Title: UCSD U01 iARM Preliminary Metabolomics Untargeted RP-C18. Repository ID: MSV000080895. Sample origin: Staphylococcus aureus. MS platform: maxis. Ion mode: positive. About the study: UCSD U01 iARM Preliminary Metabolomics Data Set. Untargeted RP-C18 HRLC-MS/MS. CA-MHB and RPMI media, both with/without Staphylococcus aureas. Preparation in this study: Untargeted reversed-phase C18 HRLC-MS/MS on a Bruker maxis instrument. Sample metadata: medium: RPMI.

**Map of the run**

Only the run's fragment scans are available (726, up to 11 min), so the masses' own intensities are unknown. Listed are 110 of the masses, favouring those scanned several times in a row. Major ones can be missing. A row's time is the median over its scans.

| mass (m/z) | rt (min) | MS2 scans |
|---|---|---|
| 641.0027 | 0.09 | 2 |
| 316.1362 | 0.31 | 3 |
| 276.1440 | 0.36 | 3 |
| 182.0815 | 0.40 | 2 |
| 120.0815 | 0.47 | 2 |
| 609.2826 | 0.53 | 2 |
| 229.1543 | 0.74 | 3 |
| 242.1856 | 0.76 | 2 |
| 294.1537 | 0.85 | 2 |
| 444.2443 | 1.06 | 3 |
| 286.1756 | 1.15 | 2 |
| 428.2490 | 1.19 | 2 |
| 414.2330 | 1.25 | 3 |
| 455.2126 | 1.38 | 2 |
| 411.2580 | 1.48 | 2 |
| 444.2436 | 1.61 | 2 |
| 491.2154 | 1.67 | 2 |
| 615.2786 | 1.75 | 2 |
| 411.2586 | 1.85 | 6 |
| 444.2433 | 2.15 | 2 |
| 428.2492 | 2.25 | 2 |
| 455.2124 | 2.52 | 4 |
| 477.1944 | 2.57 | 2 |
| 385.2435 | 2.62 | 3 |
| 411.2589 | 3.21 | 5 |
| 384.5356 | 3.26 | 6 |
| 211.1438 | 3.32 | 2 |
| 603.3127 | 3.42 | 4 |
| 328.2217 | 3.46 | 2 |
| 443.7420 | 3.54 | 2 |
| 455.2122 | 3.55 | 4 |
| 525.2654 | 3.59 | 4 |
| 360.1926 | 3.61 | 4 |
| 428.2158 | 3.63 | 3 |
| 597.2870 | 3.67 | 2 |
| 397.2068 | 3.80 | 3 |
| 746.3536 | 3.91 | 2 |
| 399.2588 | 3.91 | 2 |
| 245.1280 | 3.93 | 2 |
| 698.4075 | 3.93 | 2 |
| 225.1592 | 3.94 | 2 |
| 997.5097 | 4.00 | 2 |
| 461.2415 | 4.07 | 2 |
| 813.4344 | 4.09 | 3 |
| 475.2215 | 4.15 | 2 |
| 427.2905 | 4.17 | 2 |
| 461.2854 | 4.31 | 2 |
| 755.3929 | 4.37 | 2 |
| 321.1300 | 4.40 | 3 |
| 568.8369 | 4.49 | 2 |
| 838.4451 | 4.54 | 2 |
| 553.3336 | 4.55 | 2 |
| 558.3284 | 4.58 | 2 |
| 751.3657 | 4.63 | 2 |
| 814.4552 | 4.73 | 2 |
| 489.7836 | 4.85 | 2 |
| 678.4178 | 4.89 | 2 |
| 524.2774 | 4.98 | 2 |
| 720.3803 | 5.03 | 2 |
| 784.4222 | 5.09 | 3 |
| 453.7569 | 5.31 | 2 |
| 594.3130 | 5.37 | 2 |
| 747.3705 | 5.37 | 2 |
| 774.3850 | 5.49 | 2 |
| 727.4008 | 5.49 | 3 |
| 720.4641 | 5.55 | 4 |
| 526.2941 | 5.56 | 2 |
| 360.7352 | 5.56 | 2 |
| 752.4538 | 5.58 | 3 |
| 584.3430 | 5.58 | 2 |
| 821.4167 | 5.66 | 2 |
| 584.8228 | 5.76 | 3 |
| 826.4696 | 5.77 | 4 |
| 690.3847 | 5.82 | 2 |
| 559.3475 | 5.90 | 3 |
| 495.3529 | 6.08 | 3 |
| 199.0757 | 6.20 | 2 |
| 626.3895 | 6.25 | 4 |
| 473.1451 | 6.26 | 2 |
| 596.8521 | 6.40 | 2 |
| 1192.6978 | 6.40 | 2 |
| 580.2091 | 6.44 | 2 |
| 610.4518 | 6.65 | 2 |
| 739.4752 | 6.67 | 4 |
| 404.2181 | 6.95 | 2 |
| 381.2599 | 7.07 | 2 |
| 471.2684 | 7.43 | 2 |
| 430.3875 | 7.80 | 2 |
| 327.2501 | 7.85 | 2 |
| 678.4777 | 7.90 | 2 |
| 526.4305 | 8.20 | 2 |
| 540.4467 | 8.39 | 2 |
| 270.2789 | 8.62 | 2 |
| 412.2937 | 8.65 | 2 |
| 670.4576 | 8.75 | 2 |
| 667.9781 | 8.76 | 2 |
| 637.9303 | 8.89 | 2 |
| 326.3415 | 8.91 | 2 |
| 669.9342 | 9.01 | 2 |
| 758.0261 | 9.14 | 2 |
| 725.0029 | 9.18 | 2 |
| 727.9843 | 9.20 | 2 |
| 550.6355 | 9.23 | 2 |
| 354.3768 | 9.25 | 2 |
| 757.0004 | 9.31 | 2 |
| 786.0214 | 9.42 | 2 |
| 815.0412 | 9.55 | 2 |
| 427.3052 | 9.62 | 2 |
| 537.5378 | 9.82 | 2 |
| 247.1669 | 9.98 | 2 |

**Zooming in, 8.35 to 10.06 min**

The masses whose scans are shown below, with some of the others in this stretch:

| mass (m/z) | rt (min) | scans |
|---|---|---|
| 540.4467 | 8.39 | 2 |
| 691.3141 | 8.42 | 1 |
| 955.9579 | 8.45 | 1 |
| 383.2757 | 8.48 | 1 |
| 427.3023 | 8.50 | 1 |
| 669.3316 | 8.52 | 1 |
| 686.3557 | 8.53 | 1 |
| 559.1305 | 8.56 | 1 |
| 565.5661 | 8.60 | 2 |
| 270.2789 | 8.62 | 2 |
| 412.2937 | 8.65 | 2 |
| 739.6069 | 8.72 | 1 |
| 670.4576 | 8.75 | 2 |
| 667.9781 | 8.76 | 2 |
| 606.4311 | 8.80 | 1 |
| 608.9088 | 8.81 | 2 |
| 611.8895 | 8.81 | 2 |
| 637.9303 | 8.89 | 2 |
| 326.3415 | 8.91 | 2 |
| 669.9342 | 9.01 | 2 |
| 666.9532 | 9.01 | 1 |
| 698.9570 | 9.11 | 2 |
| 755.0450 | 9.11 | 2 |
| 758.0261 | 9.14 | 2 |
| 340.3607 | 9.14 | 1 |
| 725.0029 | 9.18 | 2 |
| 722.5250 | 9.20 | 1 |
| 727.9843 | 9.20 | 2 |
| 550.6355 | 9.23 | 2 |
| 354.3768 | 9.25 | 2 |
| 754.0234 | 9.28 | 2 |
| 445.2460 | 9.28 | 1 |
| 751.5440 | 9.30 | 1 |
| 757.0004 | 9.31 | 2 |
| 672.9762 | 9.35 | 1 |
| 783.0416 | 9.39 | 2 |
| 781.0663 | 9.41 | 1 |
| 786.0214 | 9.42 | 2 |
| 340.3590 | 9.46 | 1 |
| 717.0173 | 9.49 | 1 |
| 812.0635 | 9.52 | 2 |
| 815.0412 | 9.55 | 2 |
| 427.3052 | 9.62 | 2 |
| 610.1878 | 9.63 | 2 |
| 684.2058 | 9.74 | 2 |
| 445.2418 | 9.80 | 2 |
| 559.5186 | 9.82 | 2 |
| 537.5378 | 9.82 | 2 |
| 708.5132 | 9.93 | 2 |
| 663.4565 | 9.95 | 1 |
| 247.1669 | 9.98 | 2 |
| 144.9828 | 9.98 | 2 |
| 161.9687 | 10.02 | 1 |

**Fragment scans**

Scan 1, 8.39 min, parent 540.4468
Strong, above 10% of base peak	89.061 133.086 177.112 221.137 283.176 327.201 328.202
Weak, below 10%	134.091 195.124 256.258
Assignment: C28H62NO8+; most likely C28H58O8 as [M+NH4]+. No structure assigned.
Assigned peaks: 327.201: C14H31O8+; 283.176: C12H27O7+; 195.124: C8H19O5+
Ranked candidates for C28H58O8 [M+NH4]+: CCCCCCCCCCCCCCOCCOCCOCCOCCOCCOCCOCCO (36%); CCCCCCCCCCCCC(C)OCCOCCOCCOCCOCCOCCOCCO (in silico) (5%); not listed (59%)

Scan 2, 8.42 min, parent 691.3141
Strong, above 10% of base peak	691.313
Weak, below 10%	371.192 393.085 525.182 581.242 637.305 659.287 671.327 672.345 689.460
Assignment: Tentative composition C34H54NaO9P2+. This ion alone may not settle the call.
Assigned peaks: 691.313: precursor; 659.287: C33H50NaO8P2+ (CH4O lost)

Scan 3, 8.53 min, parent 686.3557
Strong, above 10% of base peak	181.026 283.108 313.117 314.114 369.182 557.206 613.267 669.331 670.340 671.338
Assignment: Tentative composition C34H58NO9P2+.
Assigned peaks: 669.331: C34H55O9P2+ (NH3 lost); 613.267: C30H47O9P2+ (C4H11N lost); 557.206: C26H39O9P2+ (C8H19N lost); 283.108: C14H20O4P+; 181.026: C5H10O5P+

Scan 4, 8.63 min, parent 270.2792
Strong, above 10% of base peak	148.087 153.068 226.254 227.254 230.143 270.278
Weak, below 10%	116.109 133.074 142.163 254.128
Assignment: Tentative composition C17H36NO+.

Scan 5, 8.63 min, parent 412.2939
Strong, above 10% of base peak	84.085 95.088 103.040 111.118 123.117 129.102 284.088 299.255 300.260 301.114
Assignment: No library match. Formula: undetermined. Small ions: 111.118 C8H15+.

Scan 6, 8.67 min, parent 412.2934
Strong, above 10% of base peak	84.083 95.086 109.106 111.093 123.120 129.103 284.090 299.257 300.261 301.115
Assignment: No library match. Formula: undetermined. Small ions: 111.093 C6H11N2+.

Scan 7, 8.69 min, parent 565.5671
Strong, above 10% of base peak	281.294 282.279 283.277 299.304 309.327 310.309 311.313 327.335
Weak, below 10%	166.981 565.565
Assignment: [M+H]+ of C36H72N2O2; probably N-[2-(hexadecanoylamino)ethyl]octadecanamide, CCCCCCCCCCCCCCCCCC(=O)NCCNC(=O)CCCCCCCCCCCCCCC or a near isomer.
Assigned peaks: 565.565: precursor; 327.335: C20H43N2O+; 310.309: C20H40NO+; 309.327: C20H41N2+; 299.304: C18H39N2O+; 283.277: C17H35N2O+; 282.279: C18H36NO+; 281.294: C18H37N2+

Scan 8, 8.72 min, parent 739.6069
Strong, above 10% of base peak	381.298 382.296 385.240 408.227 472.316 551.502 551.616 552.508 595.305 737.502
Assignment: Tentative composition C44H83O8+.
Assigned peaks: 551.616: C38H79O+ (C6H4O7 lost); 551.502: C35H67O4+ (C9H16O4 lost); 385.240: C24H33O4+; 381.298: C23H41O4+

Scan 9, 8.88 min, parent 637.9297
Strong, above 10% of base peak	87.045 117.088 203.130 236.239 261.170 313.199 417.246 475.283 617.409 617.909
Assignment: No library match. Formula: undetermined. Small ions: 87.045 C4H7O2+.

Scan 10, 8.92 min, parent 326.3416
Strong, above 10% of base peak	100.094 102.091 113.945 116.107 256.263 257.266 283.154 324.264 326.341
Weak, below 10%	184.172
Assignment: Tentatively amylamine-C16:0, CCCCCCCCCCCCCCCC(=O)NCCCCC or a related isomer (C21H43NO, [M+H]+).

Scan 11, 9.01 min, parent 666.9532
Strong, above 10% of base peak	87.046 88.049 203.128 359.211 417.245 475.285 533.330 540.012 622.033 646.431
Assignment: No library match. Formula: undetermined. Small ions: 87.046 C4H7O2+.

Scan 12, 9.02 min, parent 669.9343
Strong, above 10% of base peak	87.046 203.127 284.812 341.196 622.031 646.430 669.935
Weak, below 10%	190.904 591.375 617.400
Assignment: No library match. Formula: undetermined. Small ions: 87.046 C4H7O2+.

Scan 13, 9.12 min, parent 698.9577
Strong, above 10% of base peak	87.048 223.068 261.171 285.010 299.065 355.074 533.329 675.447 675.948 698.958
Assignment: Likely siloxane background ion. A better scan would help confirm this.

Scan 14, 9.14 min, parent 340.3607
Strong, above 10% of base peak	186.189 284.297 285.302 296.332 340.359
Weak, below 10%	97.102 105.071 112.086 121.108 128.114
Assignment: Tentative composition C22H46NO+. A better scan would help confirm this.

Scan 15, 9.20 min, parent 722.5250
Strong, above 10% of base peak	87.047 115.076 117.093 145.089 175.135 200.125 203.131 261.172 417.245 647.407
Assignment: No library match. Formula: undetermined. Small ions: 117.093 C6H13O2+.

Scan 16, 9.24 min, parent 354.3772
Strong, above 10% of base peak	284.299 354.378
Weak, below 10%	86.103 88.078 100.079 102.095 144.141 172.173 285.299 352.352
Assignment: Tentative composition C23H48NO+. A better scan would help confirm this.
Assigned peaks: 354.378: precursor; 284.299: C18H38NO+ (C5H10 lost)
Ranked candidates for C23H47NO [M+H]+: amylamine-C18:0, CCCCCCCCCCCCCCCCCC(=O)NCCCCC (6%); N-(3-methylbutyl)octadecanamide, CCCCCCCCCCCCCCCCCC(=O)NCCC(C)C (4%); not listed (90%)

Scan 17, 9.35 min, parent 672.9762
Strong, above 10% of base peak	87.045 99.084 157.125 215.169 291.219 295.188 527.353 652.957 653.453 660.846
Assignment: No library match. Formula: undetermined. Small ions: 157.125 C9H17O2+, 87.045 C4H7O2+.

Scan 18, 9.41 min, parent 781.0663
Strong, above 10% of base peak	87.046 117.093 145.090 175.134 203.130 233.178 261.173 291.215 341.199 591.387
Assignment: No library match. Formula: undetermined. Small ions: 117.093 C6H13O2+, 87.046 C4H7O2+.

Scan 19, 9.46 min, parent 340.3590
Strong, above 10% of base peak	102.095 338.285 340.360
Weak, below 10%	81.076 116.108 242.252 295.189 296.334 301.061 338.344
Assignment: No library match. Formula: undetermined.

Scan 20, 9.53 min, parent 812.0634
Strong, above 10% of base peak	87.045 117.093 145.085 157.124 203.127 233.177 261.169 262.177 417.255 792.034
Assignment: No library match. Formula: undetermined. Small ions: 87.045 C4H7O2+.

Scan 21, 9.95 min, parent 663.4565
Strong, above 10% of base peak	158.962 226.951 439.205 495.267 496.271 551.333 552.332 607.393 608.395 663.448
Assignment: Level 3: C42H63O4P | [M+H]+ | Tris(2,4-di-tert-butylphenyl)phosphate or isomer | C(C)(C)(C)c1ccc(OP(=O)(Oc2ccc(C(C)(C)C)cc2C(C)(C)C)Oc2ccc(C(C)(C)C)cc2C(C)(C)C)c(C(C)(C)C)c1.
Assigned peaks: 607.393: C38H56O4P+ (C4H8 lost); 551.333: C34H48O4P+ (C8H16 lost); 495.267: C30H40O4P+ (C12H24 lost); 439.205: C26H32O4P+

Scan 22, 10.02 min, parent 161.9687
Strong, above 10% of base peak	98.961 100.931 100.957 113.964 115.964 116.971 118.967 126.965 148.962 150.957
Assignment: Likely inorganic or metal-containing ion. A better scan would help confirm this.

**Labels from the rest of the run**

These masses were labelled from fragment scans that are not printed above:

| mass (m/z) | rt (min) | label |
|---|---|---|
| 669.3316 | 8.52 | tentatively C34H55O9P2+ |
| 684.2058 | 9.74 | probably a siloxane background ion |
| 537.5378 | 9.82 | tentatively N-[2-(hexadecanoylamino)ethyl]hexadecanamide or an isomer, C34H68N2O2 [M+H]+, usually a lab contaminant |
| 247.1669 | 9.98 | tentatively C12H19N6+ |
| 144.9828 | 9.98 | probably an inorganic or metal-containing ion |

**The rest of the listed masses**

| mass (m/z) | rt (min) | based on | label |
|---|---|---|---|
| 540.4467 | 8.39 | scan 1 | probably C28H58O8 [M+NH4]+, in a PEG-type series, so probably a contaminant |
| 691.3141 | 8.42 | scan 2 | tentatively C34H54NaO9P2+ |
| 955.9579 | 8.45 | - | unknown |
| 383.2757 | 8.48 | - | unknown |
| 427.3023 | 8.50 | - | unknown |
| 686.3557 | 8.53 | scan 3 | tentatively C34H58NO9P2+ |
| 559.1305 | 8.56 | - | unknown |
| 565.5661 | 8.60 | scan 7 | likely N-[2-(hexadecanoylamino)ethyl]octadecanamide or an isomer, C36H72N2O2 [M+H]+, usually a lab contaminant |
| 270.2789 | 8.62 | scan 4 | tentatively C17H36NO+ |
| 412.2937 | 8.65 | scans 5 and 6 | unknown |
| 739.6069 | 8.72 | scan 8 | tentatively C44H83O8+ |
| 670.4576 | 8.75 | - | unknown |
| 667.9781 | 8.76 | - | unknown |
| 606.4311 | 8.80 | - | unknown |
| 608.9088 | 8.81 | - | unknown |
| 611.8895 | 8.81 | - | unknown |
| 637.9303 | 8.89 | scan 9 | unknown |
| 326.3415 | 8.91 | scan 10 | tentatively amylamine-C16:0 or an isomer, C21H43NO [M+H]+, usually a lab contaminant |
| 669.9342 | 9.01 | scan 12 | unknown |
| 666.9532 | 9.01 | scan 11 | unknown |
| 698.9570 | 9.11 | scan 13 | probably a siloxane background ion |
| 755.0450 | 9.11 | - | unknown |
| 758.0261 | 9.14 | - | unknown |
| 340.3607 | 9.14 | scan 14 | tentatively C22H46NO+ |
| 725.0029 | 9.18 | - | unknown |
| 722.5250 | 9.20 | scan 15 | unknown |
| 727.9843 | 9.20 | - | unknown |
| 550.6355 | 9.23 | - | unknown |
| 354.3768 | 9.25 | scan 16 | tentatively C23H48NO+ |
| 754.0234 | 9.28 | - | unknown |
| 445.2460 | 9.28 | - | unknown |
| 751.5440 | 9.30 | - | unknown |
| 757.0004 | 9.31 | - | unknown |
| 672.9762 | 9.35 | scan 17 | unknown |
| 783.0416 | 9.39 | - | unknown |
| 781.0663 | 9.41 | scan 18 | unknown |
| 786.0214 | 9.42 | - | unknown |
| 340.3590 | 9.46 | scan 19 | unknown |
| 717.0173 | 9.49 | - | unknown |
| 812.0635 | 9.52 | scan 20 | unknown |
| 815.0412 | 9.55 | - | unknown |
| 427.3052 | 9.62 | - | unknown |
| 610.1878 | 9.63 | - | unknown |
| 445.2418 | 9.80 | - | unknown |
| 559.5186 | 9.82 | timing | probably [M+Na]+ of the molecule that gives 537.5378 (tentatively N-[2-(hexadecanoylamino)ethyl]hexadecanamide or an isomer), usually a lab contaminant |
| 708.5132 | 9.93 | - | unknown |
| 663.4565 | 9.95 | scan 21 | tentatively Tris(2,4-di-tert-butylphenyl)phosphate or an isomer, C42H63O4P [M+H]+, usually a lab contaminant |
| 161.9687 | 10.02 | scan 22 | probably an inorganic or metal-containing ion |

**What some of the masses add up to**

- At 9.82 min, 2 masses probably come from one molecule, tentatively N-[2-(hexadecanoylamino)ethyl]hexadecanamide or an isomer (C34H68N2O2), usually a lab contaminant: 537.5378 [M+H]+ and 559.5186 [M+Na]+.